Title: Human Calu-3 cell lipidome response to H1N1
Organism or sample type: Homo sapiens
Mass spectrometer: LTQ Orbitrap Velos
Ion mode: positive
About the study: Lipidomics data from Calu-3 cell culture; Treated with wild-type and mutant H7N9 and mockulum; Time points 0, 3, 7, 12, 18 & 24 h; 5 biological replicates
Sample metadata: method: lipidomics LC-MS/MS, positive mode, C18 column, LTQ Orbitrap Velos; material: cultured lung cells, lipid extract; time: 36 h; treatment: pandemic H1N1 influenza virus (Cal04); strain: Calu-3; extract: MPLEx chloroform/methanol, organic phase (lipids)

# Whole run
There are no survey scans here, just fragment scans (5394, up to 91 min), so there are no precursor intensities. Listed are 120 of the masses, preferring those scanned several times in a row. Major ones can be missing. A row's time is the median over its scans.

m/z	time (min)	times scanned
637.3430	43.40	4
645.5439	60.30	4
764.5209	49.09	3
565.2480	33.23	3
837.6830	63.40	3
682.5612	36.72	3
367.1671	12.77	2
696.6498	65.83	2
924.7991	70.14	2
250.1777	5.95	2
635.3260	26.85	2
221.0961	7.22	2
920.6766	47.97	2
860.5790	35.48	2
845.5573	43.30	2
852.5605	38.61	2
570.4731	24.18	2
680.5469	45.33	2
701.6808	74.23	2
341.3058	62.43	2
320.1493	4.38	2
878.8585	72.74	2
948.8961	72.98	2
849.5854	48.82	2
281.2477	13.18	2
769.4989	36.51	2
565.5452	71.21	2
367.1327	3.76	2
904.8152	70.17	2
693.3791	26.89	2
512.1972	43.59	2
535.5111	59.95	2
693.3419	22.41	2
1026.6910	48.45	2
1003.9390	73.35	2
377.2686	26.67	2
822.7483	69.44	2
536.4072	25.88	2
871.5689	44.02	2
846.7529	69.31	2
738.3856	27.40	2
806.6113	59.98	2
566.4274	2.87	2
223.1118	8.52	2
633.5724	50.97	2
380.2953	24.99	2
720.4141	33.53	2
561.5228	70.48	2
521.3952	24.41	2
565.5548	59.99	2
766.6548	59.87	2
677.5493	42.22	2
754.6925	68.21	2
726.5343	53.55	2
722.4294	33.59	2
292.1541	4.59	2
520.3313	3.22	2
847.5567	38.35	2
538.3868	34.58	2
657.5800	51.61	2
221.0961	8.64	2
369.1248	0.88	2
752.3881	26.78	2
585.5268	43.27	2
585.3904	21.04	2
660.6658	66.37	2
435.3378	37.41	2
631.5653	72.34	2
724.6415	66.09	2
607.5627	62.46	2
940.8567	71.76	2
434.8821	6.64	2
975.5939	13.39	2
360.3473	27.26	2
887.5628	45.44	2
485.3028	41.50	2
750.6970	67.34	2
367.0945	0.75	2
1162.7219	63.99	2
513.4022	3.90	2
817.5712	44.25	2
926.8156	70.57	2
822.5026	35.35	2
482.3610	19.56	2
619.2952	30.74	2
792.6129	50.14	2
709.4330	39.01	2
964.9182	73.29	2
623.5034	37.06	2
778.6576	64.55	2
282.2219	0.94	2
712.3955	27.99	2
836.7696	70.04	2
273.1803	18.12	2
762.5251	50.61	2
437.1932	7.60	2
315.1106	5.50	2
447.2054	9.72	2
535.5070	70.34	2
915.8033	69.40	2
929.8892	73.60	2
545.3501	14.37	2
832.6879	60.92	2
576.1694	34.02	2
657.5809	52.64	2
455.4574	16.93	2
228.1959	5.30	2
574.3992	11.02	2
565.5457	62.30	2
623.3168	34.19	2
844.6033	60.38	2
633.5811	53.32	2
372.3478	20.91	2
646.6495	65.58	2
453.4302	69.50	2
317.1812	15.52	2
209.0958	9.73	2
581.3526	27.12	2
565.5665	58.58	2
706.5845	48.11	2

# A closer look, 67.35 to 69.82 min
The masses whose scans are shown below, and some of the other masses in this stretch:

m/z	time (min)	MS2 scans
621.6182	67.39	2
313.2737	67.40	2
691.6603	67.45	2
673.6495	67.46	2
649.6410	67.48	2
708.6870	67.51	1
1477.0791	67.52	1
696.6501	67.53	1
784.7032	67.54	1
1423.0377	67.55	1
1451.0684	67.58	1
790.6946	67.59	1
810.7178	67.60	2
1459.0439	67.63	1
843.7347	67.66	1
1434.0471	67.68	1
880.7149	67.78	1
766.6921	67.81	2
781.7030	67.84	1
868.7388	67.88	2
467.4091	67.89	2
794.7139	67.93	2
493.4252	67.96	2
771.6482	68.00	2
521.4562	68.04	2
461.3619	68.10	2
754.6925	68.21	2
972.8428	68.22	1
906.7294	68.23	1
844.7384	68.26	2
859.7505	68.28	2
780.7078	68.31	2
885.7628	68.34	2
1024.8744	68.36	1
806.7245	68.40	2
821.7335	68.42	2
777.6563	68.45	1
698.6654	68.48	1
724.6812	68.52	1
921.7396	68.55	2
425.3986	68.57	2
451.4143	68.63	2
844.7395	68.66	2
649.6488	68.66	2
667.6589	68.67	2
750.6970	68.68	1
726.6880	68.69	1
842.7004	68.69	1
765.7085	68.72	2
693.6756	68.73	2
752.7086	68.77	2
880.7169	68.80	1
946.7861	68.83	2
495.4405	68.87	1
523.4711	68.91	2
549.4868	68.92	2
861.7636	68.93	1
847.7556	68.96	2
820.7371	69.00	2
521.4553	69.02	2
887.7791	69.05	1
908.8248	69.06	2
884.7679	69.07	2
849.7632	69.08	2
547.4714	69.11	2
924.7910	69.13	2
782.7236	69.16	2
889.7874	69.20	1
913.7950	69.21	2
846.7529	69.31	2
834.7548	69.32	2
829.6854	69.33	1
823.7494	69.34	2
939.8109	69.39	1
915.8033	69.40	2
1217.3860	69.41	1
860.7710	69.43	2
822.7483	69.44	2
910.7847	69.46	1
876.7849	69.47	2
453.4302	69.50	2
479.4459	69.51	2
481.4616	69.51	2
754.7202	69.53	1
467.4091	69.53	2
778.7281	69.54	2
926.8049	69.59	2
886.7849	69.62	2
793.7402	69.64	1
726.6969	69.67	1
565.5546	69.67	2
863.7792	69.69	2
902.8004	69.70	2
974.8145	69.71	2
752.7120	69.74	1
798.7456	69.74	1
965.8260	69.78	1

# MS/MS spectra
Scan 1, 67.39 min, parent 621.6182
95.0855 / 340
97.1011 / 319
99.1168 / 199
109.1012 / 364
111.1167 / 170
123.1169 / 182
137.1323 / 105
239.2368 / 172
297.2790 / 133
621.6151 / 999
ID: Ranked ion formulas (unconfirmed): C41H81O3+ 0.90. Top candidate: [M+H]+ of C41H80O3. Assuming C41H81O3+: fragment formulas: 297.2790 C19H37O2+, 239.2368 C16H31O+, 137.1323 C10H17+, 123.1169 C9H15+, 111.1167 C8H15+, 109.1012 C8H13+, 99.1168 C7H15+, 97.1011 C7H13+, 95.0855 C7H11+.

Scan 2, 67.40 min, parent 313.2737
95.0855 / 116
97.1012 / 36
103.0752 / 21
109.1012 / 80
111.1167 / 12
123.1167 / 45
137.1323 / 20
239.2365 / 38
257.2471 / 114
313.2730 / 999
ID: Composition C19H37O3+; not identified further. Confidence 1.00. Class: Glycerolipids.
Peaks:
  95.0855 C7H11+
  97.1012 C7H13+
  103.0752 C5H11O2+
  109.1012 C8H13+
  111.1167 C8H15+
  123.1167 C9H15+
  137.1323 C10H17+
  239.2365 C16H31O+ (C3H6O2 lost)
  257.2471 C16H33O2+ (C3H4O lost)
  313.2730 C19H37O3+ (precursor)

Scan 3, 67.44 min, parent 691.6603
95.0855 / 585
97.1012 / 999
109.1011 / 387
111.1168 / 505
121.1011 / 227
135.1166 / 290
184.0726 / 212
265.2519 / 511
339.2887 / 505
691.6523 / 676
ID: Ranked ion formulas (unconfirmed): C45H87O4+ 0.86. Top candidate: [M+H]+ of C45H86O4. Assuming C45H87O4+: assigned product ions: 339.2887 C21H39O3+, 265.2519 C18H33O+, 135.1166 C10H15+, 121.1011 C9H13+, 111.1168 C8H15+, 109.1011 C8H13+, 97.1012 C7H13+, 95.0855 C7H11+.

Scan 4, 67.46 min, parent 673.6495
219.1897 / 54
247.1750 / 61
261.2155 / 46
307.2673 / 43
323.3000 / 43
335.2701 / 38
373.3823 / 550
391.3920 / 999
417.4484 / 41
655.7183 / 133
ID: Best ion formula, uncertain: C45H85O3+. Confidence 0.58.
Peaks:
  373.3823 C27H49+
  391.3920 C27H51O+

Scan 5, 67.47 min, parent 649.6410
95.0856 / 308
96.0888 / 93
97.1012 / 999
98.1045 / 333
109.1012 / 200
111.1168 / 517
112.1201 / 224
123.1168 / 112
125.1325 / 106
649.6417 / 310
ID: Fragments with one fitting formula: 125.1325 C9H17+, 123.1168 C9H15+, 111.1168 C8H15+, 109.1012 C8H13+, 97.1012 C7H13+, 95.0856 C7H11+.

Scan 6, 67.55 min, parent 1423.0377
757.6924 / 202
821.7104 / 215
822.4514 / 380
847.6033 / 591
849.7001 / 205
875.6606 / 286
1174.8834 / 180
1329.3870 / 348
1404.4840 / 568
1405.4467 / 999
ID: Best ion formula, uncertain: C77H150NO17P2+.

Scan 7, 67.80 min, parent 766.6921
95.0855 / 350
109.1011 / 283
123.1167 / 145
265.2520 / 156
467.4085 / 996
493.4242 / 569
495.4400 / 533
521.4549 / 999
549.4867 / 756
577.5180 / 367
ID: Lipid: TG 44:1 (C47H88O6, [M+NH4]+). Sum composition; the individual chains are not resolved.
Peaks:
  95.0855 C7H11+
  109.1011 C8H13+
  123.1167 C9H15+
  265.2520 C18H33O+
  467.4085 C29H55O4+
  493.4242 C31H57O4+
  495.4400 C31H59O4+
  521.4549 C33H61O4+
  549.4867 C35H65O4+
  577.5180 C37H69O4+

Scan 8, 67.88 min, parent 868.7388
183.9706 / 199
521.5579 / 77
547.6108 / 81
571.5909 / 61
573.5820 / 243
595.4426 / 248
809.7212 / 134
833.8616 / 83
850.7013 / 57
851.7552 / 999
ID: Best ion formula, uncertain: C55H98NO6+. Some main peaks are unassigned, so the spectrum may be mixed.

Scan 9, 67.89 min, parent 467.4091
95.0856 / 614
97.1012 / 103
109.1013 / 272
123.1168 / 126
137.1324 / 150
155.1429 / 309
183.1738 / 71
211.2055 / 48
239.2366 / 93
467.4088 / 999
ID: Best ion formula, uncertain: C29H55O4+.
Peaks:
  95.0856 C7H11+
  97.1012 C7H13+
  109.1013 C8H13+
  123.1168 C9H15+
  137.1324 C10H17+
  155.1429 C10H19O+
  183.1738 C12H23O+
  211.2055 C14H27O+
  239.2366 C16H31O+
  467.4088 C29H55O4+ (precursor)

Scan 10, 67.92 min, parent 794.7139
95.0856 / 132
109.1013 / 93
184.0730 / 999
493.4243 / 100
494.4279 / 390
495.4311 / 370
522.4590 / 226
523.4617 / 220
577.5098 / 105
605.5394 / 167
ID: Fragments with one fitting formula: 109.1013 C8H13+, 95.0856 C7H11+.

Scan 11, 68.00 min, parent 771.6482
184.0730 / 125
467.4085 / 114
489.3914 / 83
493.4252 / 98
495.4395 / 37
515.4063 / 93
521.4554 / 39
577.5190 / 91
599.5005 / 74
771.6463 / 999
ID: No confident match or formula.

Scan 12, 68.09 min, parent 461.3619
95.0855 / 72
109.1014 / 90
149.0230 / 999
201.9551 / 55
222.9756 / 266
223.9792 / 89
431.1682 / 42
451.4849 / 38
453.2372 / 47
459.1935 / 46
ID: Best ion formula, uncertain: C29H49O4+. This scan alone may not settle the call. Confidence 0.70.
Candidates for C29H48O4 [M+H]+, with the chance of each:
  0.11 1-O-decyl 2-O-undecyl benzene-1,2-dicarboxylate, CCCCCCCCCCCOC(=O)c1ccccc1C(=O)OCCCCCCCCCC
  0.89 none of these
Peaks:
  95.0855 C7H11+
  109.1014 C8H13+
  149.0230 C8H5O3+

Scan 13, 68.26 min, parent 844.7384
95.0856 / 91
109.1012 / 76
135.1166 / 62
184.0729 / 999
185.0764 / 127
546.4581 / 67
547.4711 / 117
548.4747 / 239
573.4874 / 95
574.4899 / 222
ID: Fragments with one fitting formula: 135.1166 C10H15+, 109.1012 C8H13+, 95.0856 C7H11+.

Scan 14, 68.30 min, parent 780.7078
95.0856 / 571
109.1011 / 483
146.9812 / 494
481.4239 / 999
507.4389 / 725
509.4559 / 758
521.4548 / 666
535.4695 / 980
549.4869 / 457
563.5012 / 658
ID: [M+NH4]+ of TG 45:1, C48H90O6 (rule-based lipid annotation). Only the total of carbons and double bonds is known.
Peaks:
  95.0856 C7H11+
  109.1011 C8H13+
  481.4239 C30H57O4+
  507.4389 C32H59O4+
  509.4559 C32H61O4+
  521.4548 C33H61O4+
  535.4695 C34H63O4+
  549.4869 C35H65O4+
  563.5012 C36H67O4+

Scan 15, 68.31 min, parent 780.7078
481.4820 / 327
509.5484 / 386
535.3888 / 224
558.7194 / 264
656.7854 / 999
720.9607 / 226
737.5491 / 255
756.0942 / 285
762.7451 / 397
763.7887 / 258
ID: Best ion formula, uncertain: C48H94NO6+. Some main peaks are unassigned, so the spectrum may be mixed.

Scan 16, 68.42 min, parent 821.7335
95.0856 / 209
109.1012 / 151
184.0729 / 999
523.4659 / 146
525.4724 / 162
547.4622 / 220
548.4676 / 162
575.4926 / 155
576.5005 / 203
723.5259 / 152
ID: Fragments with one fitting formula: 109.1012 C8H13+, 95.0856 C7H11+.

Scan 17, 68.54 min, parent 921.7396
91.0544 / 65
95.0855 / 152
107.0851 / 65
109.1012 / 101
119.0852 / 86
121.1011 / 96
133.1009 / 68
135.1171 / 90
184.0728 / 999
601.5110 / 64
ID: Fragments with one fitting formula: 135.1171 C10H15+, 133.1009 C10H13+, 121.1011 C9H13+, 119.0852 C9H11+, 109.1012 C8H13+, 107.0851 C8H11+, 95.0855 C7H11+, 91.0544 C7H7+.

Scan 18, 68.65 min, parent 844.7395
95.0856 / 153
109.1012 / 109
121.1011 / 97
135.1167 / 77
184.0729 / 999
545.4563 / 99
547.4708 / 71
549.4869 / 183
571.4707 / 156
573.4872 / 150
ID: TG 50:4, C53H94O6, [M+NH4]+ (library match). Compound class: triacylglycerol.
Peaks:
  95.0856 C7H11+
  109.1012 C8H13+
  121.1011 C9H13+
  135.1167 C10H15+
  545.4563 C35H61O4+
  547.4708 C35H63O4+
  549.4869 C35H65O4+
  571.4707 C37H63O4+
  573.4872 C37H65O4+

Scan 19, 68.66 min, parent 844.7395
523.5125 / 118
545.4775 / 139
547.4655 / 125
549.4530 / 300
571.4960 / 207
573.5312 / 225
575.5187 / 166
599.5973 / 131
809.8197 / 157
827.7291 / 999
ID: Best ion formula, uncertain: C53H98NO6+.

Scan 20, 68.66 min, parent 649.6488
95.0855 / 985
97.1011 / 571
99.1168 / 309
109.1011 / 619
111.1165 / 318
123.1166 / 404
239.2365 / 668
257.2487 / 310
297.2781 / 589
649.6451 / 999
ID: Ranked ion formulas (unconfirmed): C43H85O3+ 0.81. Top candidate: [M+H]+ of C43H84O3. Assuming C43H85O3+: fragment formulas: 297.2781 C19H37O2+, 257.2487 C16H33O2+, 239.2365 C16H31O+, 123.1166 C9H15+, 111.1165 C8H15+, 109.1011 C8H13+, 99.1168 C7H15+, 97.1011 C7H13+, 95.0855 C7H11+.

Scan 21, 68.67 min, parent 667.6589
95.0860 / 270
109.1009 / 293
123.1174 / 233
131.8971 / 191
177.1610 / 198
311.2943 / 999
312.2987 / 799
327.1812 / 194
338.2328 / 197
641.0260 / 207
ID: Fragments with one fitting formula: 123.1174 C9H15+, 109.1009 C8H13+, 95.0860 C7H11+.

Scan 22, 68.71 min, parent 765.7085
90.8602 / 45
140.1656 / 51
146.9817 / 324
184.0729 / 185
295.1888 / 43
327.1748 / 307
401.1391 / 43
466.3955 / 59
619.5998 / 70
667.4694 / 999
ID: Best ion formula, uncertain: C47H93N2O5+. Another ion of the same compound would help confirm this. Some main peaks are unassigned, so the spectrum may be mixed.

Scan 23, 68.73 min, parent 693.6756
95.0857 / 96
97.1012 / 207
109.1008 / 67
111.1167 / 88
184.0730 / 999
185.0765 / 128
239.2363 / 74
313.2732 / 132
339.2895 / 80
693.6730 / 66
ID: Fragments with one fitting formula: 111.1167 C8H15+, 109.1008 C8H13+, 97.1012 C7H13+, 95.0857 C7H11+.

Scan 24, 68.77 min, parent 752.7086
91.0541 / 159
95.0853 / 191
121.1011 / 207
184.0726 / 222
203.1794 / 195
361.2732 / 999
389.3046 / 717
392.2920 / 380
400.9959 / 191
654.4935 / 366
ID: Ranked ion formulas (unconfirmed): C47H94NO5+ 0.30. Fragments with one fitting formula: 121.1011 C9H13+, 95.0853 C7H11+, 91.0541 C7H7+.

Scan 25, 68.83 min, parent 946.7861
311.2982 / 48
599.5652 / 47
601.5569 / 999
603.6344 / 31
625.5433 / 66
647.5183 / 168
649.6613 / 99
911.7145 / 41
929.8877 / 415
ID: Best ion formula, uncertain: C61H104NO6+. Confidence 0.74.
Peaks:
  601.5569 C40H73O3+
  649.6613 C47H85+

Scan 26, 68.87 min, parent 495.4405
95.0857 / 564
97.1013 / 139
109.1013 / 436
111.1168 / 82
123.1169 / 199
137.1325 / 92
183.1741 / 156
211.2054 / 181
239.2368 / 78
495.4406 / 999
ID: Composition C31H59O4+; not identified further. Confidence 0.98. Class: Glycerolipids.
Peaks:
  95.0857 C7H11+
  97.1013 C7H13+
  109.1013 C8H13+
  111.1168 C8H15+
  123.1169 C9H15+
  137.1325 C10H17+
  183.1741 C12H23O+
  211.2054 C14H27O+
  239.2368 C16H31O+
  495.4406 C31H59O4+ (precursor)

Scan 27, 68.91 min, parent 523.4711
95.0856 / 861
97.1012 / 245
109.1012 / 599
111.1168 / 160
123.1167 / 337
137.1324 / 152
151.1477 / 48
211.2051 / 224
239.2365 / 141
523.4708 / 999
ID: Best ion formula, uncertain: C33H63O4+.
Peaks:
  95.0856 C7H11+
  97.1012 C7H13+
  109.1012 C8H13+
  111.1168 C8H15+
  123.1167 C9H15+
  137.1324 C10H17+
  151.1477 C11H19+
  211.2051 C14H27O+
  239.2365 C16H31O+
  523.4708 C33H63O4+ (precursor)

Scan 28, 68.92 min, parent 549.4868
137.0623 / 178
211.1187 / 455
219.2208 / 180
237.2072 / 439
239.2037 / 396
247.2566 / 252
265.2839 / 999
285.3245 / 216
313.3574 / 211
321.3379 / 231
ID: Composition C35H65O4+; not identified further. This scan alone may not settle the call.

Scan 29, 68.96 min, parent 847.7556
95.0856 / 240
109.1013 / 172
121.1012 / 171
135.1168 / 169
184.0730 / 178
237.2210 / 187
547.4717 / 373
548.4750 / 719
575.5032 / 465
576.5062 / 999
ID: Composition C53H100NO6+; not identified further. Confidence 0.98. Class: Glycerolipids. What was isolated is the M+1 isotope of that ion.

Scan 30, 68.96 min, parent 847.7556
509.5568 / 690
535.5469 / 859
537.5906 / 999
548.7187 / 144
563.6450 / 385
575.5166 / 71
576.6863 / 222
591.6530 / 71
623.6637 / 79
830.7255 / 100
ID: Best ion formula, uncertain: C53H100NO6+. What was isolated is the M+1 isotope of that ion.

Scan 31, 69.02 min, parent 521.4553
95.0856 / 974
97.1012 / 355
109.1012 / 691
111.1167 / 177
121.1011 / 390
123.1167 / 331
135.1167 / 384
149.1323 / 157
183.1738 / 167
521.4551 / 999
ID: Composition C33H61O4+; not identified further. Confidence 1.00. Class: Glycerolipids.
Peaks:
  95.0856 C7H11+
  97.1012 C7H13+
  109.1012 C8H13+
  111.1167 C8H15+
  121.1011 C9H13+
  123.1167 C9H15+
  135.1167 C10H15+
  149.1323 C11H17+
  183.1738 C12H23O+
  521.4551 C33H61O4+ (precursor)

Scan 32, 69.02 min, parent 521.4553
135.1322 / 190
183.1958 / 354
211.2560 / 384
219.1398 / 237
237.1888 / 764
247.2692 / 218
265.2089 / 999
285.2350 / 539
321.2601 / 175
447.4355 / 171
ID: Composition C33H61O4+; not identified further. This scan alone may not settle the call.

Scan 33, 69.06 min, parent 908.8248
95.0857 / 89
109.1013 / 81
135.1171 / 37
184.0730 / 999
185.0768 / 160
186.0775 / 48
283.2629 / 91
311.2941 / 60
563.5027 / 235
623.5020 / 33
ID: Fragments with one fitting formula: 109.1013 C8H13+, 95.0857 C7H11+.

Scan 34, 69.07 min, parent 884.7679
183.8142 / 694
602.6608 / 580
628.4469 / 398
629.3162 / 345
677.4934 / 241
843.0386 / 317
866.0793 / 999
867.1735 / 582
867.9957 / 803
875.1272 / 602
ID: Best ion formula, uncertain: C56H102NO6+.

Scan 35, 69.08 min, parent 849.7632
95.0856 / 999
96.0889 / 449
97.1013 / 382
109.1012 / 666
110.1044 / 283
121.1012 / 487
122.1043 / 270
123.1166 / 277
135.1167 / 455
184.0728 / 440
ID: Fragments with one fitting formula: 135.1167 C10H15+, 123.1166 C9H15+, 121.1012 C9H13+, 109.1012 C8H13+, 97.1013 C7H13+, 95.0856 C7H11+.

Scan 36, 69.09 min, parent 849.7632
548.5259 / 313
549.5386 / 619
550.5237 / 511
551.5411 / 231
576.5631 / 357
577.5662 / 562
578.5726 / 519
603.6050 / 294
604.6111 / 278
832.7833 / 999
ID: Best ion formula, uncertain: C52H101N2O6+. Another ion of the same compound would help confirm this.

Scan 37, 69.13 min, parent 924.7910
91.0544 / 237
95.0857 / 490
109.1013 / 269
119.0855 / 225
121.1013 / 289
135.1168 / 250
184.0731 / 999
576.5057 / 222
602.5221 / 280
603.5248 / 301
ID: Fragments with one fitting formula: 135.1168 C10H15+, 121.1013 C9H13+, 119.0855 C9H11+, 109.1013 C8H13+, 95.0857 C7H11+, 91.0544 C7H7+.

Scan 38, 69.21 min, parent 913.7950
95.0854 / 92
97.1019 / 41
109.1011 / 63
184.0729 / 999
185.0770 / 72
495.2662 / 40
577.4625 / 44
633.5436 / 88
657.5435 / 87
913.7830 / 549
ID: Fragments with one fitting formula: 109.1011 C8H13+, 95.0854 C7H11+.

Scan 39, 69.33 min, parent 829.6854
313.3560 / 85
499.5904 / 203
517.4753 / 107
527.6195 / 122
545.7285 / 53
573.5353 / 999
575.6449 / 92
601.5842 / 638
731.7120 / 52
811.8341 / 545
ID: Best ion formula, uncertain: C48H95NO7P+. What was isolated is the M+1 isotope of that ion. Confidence 0.59.

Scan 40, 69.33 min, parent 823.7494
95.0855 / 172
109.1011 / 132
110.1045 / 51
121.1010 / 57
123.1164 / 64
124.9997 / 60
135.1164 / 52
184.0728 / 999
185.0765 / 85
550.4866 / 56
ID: Fragments with one fitting formula: 135.1164 C10H15+, 123.1164 C9H15+, 121.1010 C9H13+, 109.1011 C8H13+, 95.0855 C7H11+.

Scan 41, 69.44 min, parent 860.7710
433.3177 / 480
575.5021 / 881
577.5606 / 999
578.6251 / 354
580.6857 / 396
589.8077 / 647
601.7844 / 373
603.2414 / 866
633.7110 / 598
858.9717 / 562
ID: Composition C54H102NO6+; not identified further.

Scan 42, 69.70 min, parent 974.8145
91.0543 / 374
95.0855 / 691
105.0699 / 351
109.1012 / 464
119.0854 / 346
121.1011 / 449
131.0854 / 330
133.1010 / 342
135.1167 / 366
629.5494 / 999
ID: Lipid: TG 60:9 (C63H104O6, [M+NH4]+). Sum composition; the individual chains are not resolved.
Peaks:
  91.0543 C7H7+
  95.0855 C7H11+
  105.0699 C8H9+
  109.1012 C8H13+
  119.0854 C9H11+
  121.1011 C9H13+
  131.0854 C10H11+
  133.1010 C10H13+
  135.1167 C10H15+
  629.5494 C41H73O4+

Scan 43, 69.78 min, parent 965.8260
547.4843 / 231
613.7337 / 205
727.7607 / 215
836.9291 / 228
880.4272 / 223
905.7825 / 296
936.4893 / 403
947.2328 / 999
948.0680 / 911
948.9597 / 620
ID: Best ion formula, uncertain: C61H109N2O6+. Another ion of the same compound would help confirm this.

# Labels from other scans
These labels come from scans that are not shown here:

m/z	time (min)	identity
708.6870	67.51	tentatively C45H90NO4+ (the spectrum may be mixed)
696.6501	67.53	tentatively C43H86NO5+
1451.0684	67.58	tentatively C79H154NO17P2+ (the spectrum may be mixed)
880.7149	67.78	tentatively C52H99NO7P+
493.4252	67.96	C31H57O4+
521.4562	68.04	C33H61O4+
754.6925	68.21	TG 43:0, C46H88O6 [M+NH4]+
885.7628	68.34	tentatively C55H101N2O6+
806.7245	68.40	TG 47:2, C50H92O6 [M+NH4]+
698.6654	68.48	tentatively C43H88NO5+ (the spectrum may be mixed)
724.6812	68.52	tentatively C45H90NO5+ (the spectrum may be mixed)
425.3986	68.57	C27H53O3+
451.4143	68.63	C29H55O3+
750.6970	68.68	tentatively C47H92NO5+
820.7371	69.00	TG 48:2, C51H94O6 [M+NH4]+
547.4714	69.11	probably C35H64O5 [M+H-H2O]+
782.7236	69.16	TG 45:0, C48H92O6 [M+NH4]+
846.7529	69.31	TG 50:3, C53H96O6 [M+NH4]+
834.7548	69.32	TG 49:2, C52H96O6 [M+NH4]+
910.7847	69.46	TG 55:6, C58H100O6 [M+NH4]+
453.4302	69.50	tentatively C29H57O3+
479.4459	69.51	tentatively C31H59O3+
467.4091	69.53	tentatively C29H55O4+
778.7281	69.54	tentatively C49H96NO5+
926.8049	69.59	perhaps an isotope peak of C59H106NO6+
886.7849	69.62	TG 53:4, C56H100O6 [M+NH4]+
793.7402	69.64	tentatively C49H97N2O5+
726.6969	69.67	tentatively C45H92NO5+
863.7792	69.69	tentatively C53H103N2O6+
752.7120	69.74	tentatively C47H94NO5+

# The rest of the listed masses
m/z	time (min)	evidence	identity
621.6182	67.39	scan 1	unknown
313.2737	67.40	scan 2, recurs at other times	C19H37O3+ (perhaps background, or a peak's tail)
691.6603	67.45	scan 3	unknown
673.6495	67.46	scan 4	tentatively C45H85O3+
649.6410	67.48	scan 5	unknown
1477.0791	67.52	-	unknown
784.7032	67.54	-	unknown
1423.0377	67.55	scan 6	tentatively C77H150NO17P2+
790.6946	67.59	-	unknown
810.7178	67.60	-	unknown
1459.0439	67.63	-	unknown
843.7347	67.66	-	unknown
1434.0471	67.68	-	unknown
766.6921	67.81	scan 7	TG 44:1, C47H88O6 [M+NH4]+
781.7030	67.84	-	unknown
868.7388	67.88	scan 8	tentatively C55H98NO6+ (the spectrum may be mixed)
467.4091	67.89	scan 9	tentatively C29H55O4+
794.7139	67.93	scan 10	unknown
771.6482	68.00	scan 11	unknown
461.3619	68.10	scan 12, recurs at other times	tentatively C29H49O4+ (perhaps background, or a peak's tail)
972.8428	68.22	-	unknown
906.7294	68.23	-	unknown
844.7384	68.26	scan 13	unknown
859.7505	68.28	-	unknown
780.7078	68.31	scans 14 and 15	TG 45:1, C48H90O6 [M+NH4]+
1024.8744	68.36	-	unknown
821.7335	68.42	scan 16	unknown
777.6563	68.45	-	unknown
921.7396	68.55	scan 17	unknown
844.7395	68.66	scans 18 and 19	putatively TG 50:4, C53H94O6 [M+NH4]+
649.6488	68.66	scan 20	unknown
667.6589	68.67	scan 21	unknown
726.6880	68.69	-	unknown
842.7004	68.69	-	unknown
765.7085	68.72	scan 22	tentatively C47H93N2O5+ (the spectrum may be mixed)
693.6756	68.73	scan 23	unknown
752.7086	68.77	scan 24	unknown
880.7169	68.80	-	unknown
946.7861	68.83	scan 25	tentatively C61H104NO6+
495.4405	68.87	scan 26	C31H59O4+
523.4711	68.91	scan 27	tentatively C33H63O4+
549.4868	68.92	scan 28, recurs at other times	probably C35H65O4+ (perhaps background, or a peak's tail)
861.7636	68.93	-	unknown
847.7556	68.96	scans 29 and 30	perhaps an isotope peak of C53H100NO6+
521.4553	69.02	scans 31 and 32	C33H61O4+
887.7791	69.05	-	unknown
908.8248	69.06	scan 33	unknown
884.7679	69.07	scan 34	tentatively C56H102NO6+
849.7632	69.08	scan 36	tentatively C52H101N2O6+
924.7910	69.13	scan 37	unknown
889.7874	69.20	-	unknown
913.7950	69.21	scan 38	unknown
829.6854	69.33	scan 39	perhaps an isotope peak of C48H95NO7P+
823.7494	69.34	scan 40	unknown
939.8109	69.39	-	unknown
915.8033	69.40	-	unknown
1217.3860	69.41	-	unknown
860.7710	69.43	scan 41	probably C54H102NO6+
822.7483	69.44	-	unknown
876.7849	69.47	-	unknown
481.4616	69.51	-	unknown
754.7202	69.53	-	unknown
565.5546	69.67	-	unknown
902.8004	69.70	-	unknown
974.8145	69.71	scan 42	TG 60:9, C63H104O6 [M+NH4]+
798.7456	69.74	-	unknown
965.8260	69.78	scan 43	tentatively C61H109N2O6+